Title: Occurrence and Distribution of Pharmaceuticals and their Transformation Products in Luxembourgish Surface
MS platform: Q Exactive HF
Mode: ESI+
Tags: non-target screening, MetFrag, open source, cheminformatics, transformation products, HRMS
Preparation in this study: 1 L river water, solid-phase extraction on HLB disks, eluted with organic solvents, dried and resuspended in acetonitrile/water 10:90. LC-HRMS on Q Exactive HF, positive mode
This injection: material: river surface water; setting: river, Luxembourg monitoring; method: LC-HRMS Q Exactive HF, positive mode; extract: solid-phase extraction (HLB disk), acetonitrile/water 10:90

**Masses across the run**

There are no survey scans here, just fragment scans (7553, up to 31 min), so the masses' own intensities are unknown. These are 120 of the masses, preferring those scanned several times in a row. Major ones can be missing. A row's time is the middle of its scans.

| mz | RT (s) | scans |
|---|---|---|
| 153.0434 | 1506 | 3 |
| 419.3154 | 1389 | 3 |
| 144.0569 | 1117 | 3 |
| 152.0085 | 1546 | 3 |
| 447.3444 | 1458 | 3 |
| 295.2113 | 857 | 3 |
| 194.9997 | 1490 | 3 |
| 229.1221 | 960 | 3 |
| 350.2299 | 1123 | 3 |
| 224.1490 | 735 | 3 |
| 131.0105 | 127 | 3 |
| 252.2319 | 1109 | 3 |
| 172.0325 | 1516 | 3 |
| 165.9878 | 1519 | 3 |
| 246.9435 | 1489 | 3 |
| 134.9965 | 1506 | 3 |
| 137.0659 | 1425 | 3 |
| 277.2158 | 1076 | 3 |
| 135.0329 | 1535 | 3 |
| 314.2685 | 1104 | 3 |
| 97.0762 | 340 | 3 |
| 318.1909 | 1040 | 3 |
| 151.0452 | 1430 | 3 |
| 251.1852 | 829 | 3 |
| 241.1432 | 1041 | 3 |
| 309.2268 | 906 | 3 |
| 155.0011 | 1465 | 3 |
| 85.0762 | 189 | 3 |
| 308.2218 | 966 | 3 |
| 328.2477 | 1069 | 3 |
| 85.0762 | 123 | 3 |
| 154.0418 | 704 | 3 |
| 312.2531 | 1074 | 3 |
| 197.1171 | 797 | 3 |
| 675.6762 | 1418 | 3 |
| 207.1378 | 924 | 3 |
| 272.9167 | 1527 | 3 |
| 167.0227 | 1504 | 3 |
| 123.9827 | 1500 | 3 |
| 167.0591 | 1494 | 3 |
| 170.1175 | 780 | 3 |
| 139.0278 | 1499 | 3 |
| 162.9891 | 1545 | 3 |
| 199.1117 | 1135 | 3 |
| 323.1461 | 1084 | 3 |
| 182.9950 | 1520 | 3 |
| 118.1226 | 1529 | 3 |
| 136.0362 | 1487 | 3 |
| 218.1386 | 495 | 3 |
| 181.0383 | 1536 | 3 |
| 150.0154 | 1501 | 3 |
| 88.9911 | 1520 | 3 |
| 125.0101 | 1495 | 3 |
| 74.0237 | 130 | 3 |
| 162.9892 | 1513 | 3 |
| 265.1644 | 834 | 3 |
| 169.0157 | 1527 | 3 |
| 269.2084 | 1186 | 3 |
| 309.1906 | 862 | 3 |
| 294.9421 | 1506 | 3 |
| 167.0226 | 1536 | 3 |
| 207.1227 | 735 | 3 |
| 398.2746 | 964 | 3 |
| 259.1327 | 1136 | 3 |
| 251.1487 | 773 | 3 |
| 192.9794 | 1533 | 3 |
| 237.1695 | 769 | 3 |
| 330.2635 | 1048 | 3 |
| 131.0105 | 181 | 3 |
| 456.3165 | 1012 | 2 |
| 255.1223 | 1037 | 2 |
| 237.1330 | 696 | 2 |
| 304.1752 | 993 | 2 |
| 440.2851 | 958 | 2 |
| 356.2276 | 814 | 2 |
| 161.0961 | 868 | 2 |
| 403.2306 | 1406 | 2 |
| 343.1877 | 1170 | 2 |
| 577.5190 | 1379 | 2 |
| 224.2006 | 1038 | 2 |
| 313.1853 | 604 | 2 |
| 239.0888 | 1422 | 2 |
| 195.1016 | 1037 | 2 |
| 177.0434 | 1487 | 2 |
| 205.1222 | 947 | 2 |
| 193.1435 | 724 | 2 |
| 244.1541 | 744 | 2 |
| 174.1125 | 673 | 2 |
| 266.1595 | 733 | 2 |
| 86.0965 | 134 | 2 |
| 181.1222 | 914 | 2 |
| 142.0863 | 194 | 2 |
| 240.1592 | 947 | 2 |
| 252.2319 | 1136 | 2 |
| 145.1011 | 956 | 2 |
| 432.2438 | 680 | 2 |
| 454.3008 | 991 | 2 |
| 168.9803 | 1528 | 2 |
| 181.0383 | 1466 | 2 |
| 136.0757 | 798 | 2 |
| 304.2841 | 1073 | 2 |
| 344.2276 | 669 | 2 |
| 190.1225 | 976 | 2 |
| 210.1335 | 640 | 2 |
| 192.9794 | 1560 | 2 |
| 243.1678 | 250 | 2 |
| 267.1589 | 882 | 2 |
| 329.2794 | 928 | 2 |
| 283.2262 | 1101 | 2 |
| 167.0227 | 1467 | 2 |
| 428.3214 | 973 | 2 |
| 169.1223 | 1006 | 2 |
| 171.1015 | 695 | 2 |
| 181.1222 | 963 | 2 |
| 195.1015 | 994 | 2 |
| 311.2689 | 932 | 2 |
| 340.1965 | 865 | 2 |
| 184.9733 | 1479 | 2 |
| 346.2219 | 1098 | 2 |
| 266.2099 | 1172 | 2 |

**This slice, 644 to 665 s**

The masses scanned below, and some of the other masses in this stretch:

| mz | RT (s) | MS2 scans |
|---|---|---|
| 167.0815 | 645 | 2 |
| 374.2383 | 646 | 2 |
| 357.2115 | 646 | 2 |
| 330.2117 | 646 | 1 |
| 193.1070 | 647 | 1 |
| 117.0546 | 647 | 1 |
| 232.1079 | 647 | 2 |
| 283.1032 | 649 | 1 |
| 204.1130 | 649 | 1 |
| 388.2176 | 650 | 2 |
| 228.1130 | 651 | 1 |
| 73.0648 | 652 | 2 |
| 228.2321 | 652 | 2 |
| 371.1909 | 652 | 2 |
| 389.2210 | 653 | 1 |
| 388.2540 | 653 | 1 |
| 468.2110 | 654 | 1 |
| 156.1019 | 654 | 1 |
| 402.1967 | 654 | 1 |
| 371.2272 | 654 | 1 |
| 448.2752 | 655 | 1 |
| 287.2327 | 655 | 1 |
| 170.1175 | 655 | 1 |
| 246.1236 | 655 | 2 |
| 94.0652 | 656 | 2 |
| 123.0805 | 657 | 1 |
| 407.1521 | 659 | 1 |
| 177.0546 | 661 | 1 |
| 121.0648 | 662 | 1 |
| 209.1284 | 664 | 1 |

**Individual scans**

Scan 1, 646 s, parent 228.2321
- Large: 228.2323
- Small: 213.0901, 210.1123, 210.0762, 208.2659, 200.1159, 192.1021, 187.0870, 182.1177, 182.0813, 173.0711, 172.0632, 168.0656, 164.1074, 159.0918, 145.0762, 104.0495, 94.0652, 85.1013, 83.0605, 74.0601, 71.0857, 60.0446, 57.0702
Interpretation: Ion C14H30NO+, likely [M+H]+ of C14H29NO; structure open. (p = 0.94).
Peaks: 57.0702 C4H9+ (loss of C10H21NO); 60.0446 C2H6NO+ (loss of C12H24); 71.0857 C5H11+ (loss of C9H19NO); 74.0601 C3H8NO+ (loss of C11H22); 85.1013 C6H13+ (loss of C8H17NO); 228.2323 precursor
Candidates for C14H29NO [M+H]+, with the chance of each: N-dodecylacetamide, CCCCCCCCCCCCNC(C)=O, p=0.48; CC(=O)NCCCCCCCCCC(C)C (in silico), p=0.03; other, p=0.49

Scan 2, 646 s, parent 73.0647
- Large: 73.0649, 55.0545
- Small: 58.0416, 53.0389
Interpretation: Ion C4H9O+, likely [M+H]+ of C4H8O; structure open. (p = 0.95).
Peaks: 55.0545 C4H7+ (loss of H2O); 73.0649 precursor
Candidates for C4H8O [M+H]+, with the chance of each: Butanone, CCC(C)=O, p=0.47; 2-methylpropanal, CC(C)C=O, p=0.11; other, p=0.42

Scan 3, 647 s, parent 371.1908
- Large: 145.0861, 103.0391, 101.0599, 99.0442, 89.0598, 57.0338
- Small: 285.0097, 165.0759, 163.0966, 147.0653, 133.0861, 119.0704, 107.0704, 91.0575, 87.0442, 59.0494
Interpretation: Ion C15H31O10+, likely [M+H]+ of C15H30O10; structure open. (p = 0.98).
Peaks: 57.0338 C3H5O+; 59.0494 C3H7O+; 87.0442 C4H7O2+; 89.0598 C4H9O2+; 99.0442 C5H7O2+; 101.0599 C5H9O2+; 103.0391 C4H7O3+; 107.0704 C4H11O3+; 119.0704 C5H11O3+; 133.0861 C6H13O3+; 145.0861 C7H13O3+; 147.0653 C6H11O4+; 163.0966 C7H15O4+

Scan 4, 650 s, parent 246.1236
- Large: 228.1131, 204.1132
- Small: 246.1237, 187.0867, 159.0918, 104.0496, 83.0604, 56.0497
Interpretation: Putatively 4-Acetamidoantipyrine (C13H15N3O2, [M+H]+): CC(=O)Nc1c(C)n(C)n(-c2ccccc2)c1=O.
Peaks: 56.0497 C3H6N+ (loss of C10H10N2O2); 83.0604 C4H7N2+ (loss of C9H9NO2); 104.0496 C7H6N+ (loss of C6H10N2O2); 159.0918 C10H11N2+ (loss of C3H5NO2); 187.0867 C11H11N2O+ (piece *c1c(C)n(C)n(-c2ccccc2)c1=O); 204.1132 C11H14N3O+ (loss of C2H2O); 228.1131 C13H14N3O+ (loss of H2O); 246.1237 precursor

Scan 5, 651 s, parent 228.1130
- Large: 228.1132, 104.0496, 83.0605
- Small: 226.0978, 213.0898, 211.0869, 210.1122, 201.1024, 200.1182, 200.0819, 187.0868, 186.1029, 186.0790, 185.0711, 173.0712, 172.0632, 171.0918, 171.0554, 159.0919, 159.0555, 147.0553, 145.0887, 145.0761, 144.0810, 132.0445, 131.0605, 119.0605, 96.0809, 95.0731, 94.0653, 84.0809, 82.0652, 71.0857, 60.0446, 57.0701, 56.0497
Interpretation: Appears at about the same time as scan 4, and the two masses fit one molecule, C13H15N3O2, as [M+H]+ there and [M+H-H2O]+ here. So this ion is probably C13H14N3O+.
Peaks: 56.0497 C3H6N+ (loss of C10H8N2O); 57.0701 C4H9+ (loss of C9H5N3O); 60.0446 C2H6NO+ (loss of C11H8N2); 83.0605 C4H7N2+ (loss of C9H7NO); 84.0809 C5H10N+ (loss of C8H4N2O); 94.0653 C6H8N+ (loss of C7H6N2O); 96.0809 C6H10N+ (loss of C7H4N2O); 104.0496 C7H6N+ (loss of C6H8N2O); 119.0605 C7H7N2+ (loss of C6H7NO); 132.0445 C8H6NO+ (loss of C5H8N2); 144.0810 C10H10N+ (loss of C3H4N2O); 145.0761 C9H9N2+ (loss of C4H5NO); 147.0553 C8H7N2O+ (loss of C5H7N); 159.0555 C9H7N2O+ (loss of C4H7N); 159.0919 C10H11N2+ (loss of C3H3NO); 171.0554 C10H7N2O+ (loss of C3H7N); 171.0918 C11H11N2+ (loss of C2H3NO); 172.0632 C10H8N2O+•; 173.0712 C10H9N2O+ (loss of C3H5N); 185.0711 C11H9N2O+ (loss of C2H5N); 186.0790 C11H10N2O+•; 187.0868 C11H11N2O+ (loss of C2H3N); 200.0819 C11H10N3O+ (loss of C2H4); 200.1182 C12H14N3+ (loss of CO); 201.1024 C12H13N2O+ (loss of HCN); 211.0869 C13H11N2O+ (loss of NH3); 213.0898 C12H11N3O+•; 228.1132 precursor

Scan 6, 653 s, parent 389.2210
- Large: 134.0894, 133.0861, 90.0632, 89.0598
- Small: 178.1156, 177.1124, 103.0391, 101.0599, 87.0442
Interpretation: Small ions: 133.0861 C6H13O3+, 103.0391 C4H7O3+, 89.0598 C4H9O2+. Possible markers: 133.0861 (polyethylene glycol unit), 89.0598 (polyethylene glycol unit).

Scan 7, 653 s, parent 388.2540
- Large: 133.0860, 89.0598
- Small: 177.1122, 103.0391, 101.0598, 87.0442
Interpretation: [M+NH4]+ of C16H34O9: Octaethylene glycol, OCCOCCOCCOCCOCCOCCOCCOCCO, or an isomer much like it. (p = 0.93).
Peaks: 87.0442 C4H7O2+; 89.0598 C4H9O2+; 101.0598 C5H9O2+; 103.0391 C4H7O3+; 133.0860 C6H13O3+; 177.1122 C8H17O4+
Candidates for C16H34O9 [M+NH4]+, with the chance of each: Octaethylene glycol, OCCOCCOCCOCCOCCOCCOCCOCCO, p=0.46; other, p=0.54

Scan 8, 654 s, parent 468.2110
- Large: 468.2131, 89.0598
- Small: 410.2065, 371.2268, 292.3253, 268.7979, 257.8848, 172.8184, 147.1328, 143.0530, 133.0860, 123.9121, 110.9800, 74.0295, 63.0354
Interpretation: Small ions: 133.0860 C6H13O3+, 89.0598 C4H9O2+. Possible markers: 133.0860 (polyethylene glycol unit), 89.0598 (polyethylene glycol unit).

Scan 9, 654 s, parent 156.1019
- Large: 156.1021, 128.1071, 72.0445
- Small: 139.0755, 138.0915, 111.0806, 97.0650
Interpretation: Ion formula C8H14NO2+; adduct and structure open. (p = 1.00).
Peaks: 72.0445 C3H6NO+ (loss of C5H8O); 97.0650 C6H9O+ (loss of C2H5NO); 111.0806 C7H11O+ (loss of CH3NO); 128.1071 C7H14NO+ (loss of CO); 138.0915 C8H12NO+ (loss of H2O); 139.0755 C8H11O2+ (loss of NH3); 156.1021 precursor
Candidates for C8H13NO2 [M+H]+, with the chance of each: Bemegride, CCC1(C)CC(=O)NC(=O)C1, p=0.15; other, p=0.85

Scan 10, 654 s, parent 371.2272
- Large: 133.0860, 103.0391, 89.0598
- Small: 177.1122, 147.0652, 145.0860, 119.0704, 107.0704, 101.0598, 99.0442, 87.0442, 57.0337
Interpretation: Elutes with scan 7, and the two masses fit one molecule, C16H34O9, as [M+NH4]+ there and [M+H]+ here. That would make the ion C16H35O9+.
Peaks: 57.0337 C3H5O+; 87.0442 C4H7O2+; 89.0598 C4H9O2+; 99.0442 C5H7O2+; 101.0598 C5H9O2+; 103.0391 C4H7O3+; 133.0860 C6H13O3+; 145.0860 C7H13O3+; 147.0652 C6H11O4+

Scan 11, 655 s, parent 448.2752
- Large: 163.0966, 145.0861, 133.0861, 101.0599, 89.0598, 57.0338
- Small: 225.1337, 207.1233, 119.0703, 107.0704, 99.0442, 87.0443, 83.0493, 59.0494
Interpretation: Ion C18H42NO11+, likely [M+NH4]+ of C18H38O11; structure open. (p = 0.99).
Peaks: 57.0338 C3H5O+; 59.0494 C3H7O+; 87.0443 C4H7O2+; 89.0598 C4H9O2+; 99.0442 C5H7O2+; 101.0599 C5H9O2+; 107.0704 C4H11O3+; 119.0703 C5H11O3+; 133.0861 C6H13O3+; 145.0861 C7H13O3+; 163.0966 C7H15O4+; 207.1233 C9H19O5+

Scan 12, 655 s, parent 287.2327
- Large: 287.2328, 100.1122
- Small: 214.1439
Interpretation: Ion C15H31N2O3+, likely [M+H]+ of C15H30N2O3; structure open. (p = 0.92).
Peaks: 100.1122 C6H14N+ (loss of C9H17NO3); 214.1439 C11H20NO3+ (loss of C4H11N); 287.2328 precursor
Candidates for C15H30N2O3 [M+H]+, with the chance of each: CCN(CC)CCOC(=O)CCCCCCCC(N)=O (in silico), p=0.13; other, p=0.87

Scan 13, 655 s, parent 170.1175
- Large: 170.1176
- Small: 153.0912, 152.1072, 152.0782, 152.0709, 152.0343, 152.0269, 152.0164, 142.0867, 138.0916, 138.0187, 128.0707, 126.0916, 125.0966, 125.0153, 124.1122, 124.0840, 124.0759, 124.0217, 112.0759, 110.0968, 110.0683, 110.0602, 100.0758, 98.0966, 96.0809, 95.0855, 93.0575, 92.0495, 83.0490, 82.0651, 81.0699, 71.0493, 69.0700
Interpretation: Ion formula C9H16NO2+; adduct and structure open. (p = 0.99).
Peaks: 69.0700 C5H9+ (loss of C4H7NO2); 71.0493 C4H7O+ (loss of C5H9NO); 81.0699 C6H9+ (loss of C3H7NO2); 82.0651 C5H8N+ (loss of C4H8O2); 83.0490 C5H7O+ (loss of C4H9NO); 92.0495 C6H6N+; 93.0575 C6H7N+•; 95.0855 C7H11+ (loss of C2H5NO2); 96.0809 C6H10N+ (loss of C3H6O2); 98.0966 C6H12N+ (loss of C3H4O2); 100.0758 C5H10NO+ (loss of C4H6O); 110.0602 C6H8NO+ (loss of C3H8O); 110.0968 C7H12N+ (loss of C2H4O2); 112.0759 C6H10NO+ (loss of C3H6O); 124.0759 C7H10NO+ (loss of C2H6O); 124.1122 C8H14N+ (loss of CH2O2); 125.0966 C8H13O+ (loss of CH3NO); 126.0916 C7H12NO+ (loss of C2H4O); 128.0707 C6H10NO2+ (loss of C3H6); 138.0916 C8H12NO+ (loss of CH4O); 142.0867 C7H12NO2+ (loss of C2H4); 152.1072 C9H14NO+ (loss of H2O); 153.0912 C9H13O2+ (loss of NH3); 170.1176 precursor

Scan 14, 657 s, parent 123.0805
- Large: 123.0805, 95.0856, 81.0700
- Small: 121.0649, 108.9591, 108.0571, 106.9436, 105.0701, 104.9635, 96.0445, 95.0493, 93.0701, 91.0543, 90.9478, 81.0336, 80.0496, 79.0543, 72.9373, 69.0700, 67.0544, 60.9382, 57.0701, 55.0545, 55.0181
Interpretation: Ion C8H11O+, likely [M+H]+ of C8H10O; structure open. (p = 0.97).
Peaks: 55.0181 C3H3O+ (loss of C5H8); 55.0545 C4H7+ (loss of C4H4O); 57.0701 C4H9+ (loss of C4H2O); 67.0544 C5H7+ (loss of C3H4O); 79.0543 C6H7+ (loss of C2H4O); 81.0336 C5H5O+ (loss of C3H6); 81.0700 C6H9+ (loss of C2H2O); 91.0543 C7H7+ (loss of CH4O); 93.0701 C7H9+ (loss of CH2O); 95.0493 C6H7O+ (loss of C2H4); 95.0856 C7H11+ (loss of CO); 105.0701 C8H9+ (loss of H2O); 108.0571 C7H8O+•; 123.0805 precursor
Candidates for C8H10O [M+H]+, with the chance of each: 3,4-Xylenol, Cc1ccc(O)cc1C, p=0.06; 2-Methylbenzyl alcohol, Cc1ccccc1CO, p=0.04; 2,4-dimethylphenol, Cc1ccc(O)c(C)c1, p=0.04; 4-Ethylphenol, CCc1ccc(O)cc1, p=0.04; 2,6-Xylenol, Cc1cccc(C)c1O, p=0.04; other, p=0.78

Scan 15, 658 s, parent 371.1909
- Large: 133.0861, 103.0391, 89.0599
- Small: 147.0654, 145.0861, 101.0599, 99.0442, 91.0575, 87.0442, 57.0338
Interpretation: Ion C15H31O10+, likely [M+H]+ of C15H30O10; structure open. (p = 0.97).
Peaks: 57.0338 C3H5O+; 87.0442 C4H7O2+; 89.0599 C4H9O2+; 101.0599 C5H9O2+; 103.0391 C4H7O3+; 133.0861 C6H13O3+; 145.0861 C7H13O3+; 147.0654 C6H11O4+

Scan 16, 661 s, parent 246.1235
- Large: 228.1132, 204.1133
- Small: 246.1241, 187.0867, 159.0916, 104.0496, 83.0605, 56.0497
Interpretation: Level 2: 4-Acetamidoantipyrine | C13H15N3O2 | [M+H]+ | CC(=O)Nc1c(C)n(C)n(-c2ccccc2)c1=O.
Peaks: 83.0605 C4H7N2+ (loss of C9H9NO2); 104.0496 C7H6N+ (loss of C6H10N2O2); 159.0916 C10H11N2+ (loss of C3H5NO2); 187.0867 C11H11N2O+ (piece *c1c(C)n(C)n(-c2ccccc2)c1=O); 204.1133 C11H14N3O+ (loss of C2H2O); 228.1132 C13H14N3O+ (loss of H2O); 246.1241 precursor

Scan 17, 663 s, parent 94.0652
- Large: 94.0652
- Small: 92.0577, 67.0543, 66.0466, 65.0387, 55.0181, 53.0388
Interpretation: Ion formula C6H8N+; adduct and structure open. (p = 1.00).
Peaks: 53.0388 C4H5+ (loss of C2H3N); 65.0387 C5H5+ (loss of CH3N); 67.0543 C5H7+ (loss of HCN); 94.0652 precursor

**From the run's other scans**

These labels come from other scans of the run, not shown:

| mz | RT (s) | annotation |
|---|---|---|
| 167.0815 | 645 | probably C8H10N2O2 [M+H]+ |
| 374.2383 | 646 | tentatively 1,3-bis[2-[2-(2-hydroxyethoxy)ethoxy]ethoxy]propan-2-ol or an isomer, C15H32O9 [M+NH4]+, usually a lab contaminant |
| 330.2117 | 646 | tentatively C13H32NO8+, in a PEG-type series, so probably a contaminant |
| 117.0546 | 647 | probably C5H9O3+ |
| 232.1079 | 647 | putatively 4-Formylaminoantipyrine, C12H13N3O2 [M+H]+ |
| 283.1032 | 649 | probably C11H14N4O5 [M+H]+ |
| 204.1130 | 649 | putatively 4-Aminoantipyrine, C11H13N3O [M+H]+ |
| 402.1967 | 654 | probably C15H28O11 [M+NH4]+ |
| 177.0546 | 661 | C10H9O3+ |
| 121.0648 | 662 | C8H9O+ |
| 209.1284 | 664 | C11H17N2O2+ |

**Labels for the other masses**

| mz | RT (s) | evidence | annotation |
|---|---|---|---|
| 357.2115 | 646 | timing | probably [M+H]+ of the molecule that gives 374.2383 (C15H32O9), usually a lab contaminant |
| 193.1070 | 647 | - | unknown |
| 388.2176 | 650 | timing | probably [M+NH4]+ of the molecule that gives 371.1909 (C15H30O10) |
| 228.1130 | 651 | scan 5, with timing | probably [M+H-H2O]+ of the molecule that gives 246.1236 (putatively 4-Acetamidoantipyrine) |
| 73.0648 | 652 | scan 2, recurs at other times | probably C4H8O [M+H]+ (perhaps background, or a peak's tail) |
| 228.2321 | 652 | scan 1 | probably C14H29NO [M+H]+ |
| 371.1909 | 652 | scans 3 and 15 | probably C15H30O10 [M+H]+ |
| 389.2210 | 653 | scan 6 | unknown |
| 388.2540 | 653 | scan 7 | Octaethylene glycol or an isomer, C16H34O9 [M+NH4]+, usually a lab contaminant |
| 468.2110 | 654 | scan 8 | unknown |
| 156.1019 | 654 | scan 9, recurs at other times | C8H14NO2+ (perhaps background, or a peak's tail) |
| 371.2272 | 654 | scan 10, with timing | probably [M+H]+ of the molecule that gives 388.2540 (Octaethylene glycol or an isomer), usually a lab contaminant |
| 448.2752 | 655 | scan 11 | probably C18H38O11 [M+NH4]+ |
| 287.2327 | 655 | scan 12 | probably C15H30N2O3 [M+H]+ |
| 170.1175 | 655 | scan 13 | C9H16NO2+ |
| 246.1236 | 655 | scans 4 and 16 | putatively 4-Acetamidoantipyrine, C13H15N3O2 [M+H]+ |
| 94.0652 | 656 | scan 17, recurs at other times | C6H8N+ (perhaps background, or a peak's tail) |
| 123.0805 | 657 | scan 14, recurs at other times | probably C8H10O [M+H]+ (perhaps background, or a peak's tail) |
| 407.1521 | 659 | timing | probably [M+Na]+ of the molecule that gives 402.1967 (C15H28O11) |

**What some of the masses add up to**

- At 646 s, 2 masses probably come from one molecule, tentatively 1,3-bis[2-[2-(2-hydroxyethoxy)ethoxy]ethoxy]propan-2-ol or an isomer (C15H32O9), usually a lab contaminant: 374.2383 [M+NH4]+ and 357.2115 [M+H]+.
- At 652 s, 2 masses probably come from one molecule, C15H30O10: 371.1909 [M+H]+ and 388.2176 [M+NH4]+.
- At 653 s, 2 masses probably come from one molecule, Octaethylene glycol or an isomer (C16H34O9), usually a lab contaminant: 388.2540 [M+NH4]+ and 371.2272 [M+H]+.
- At 654 s, 2 masses probably come from one molecule, C15H28O11: 402.1967 [M+NH4]+ and 407.1521 [M+Na]+.
- At 655 s, 2 masses probably come from one molecule, putatively 4-Acetamidoantipyrine (C13H15N3O2): 246.1236 [M+H]+ and 228.1130 [M+H-H2O]+.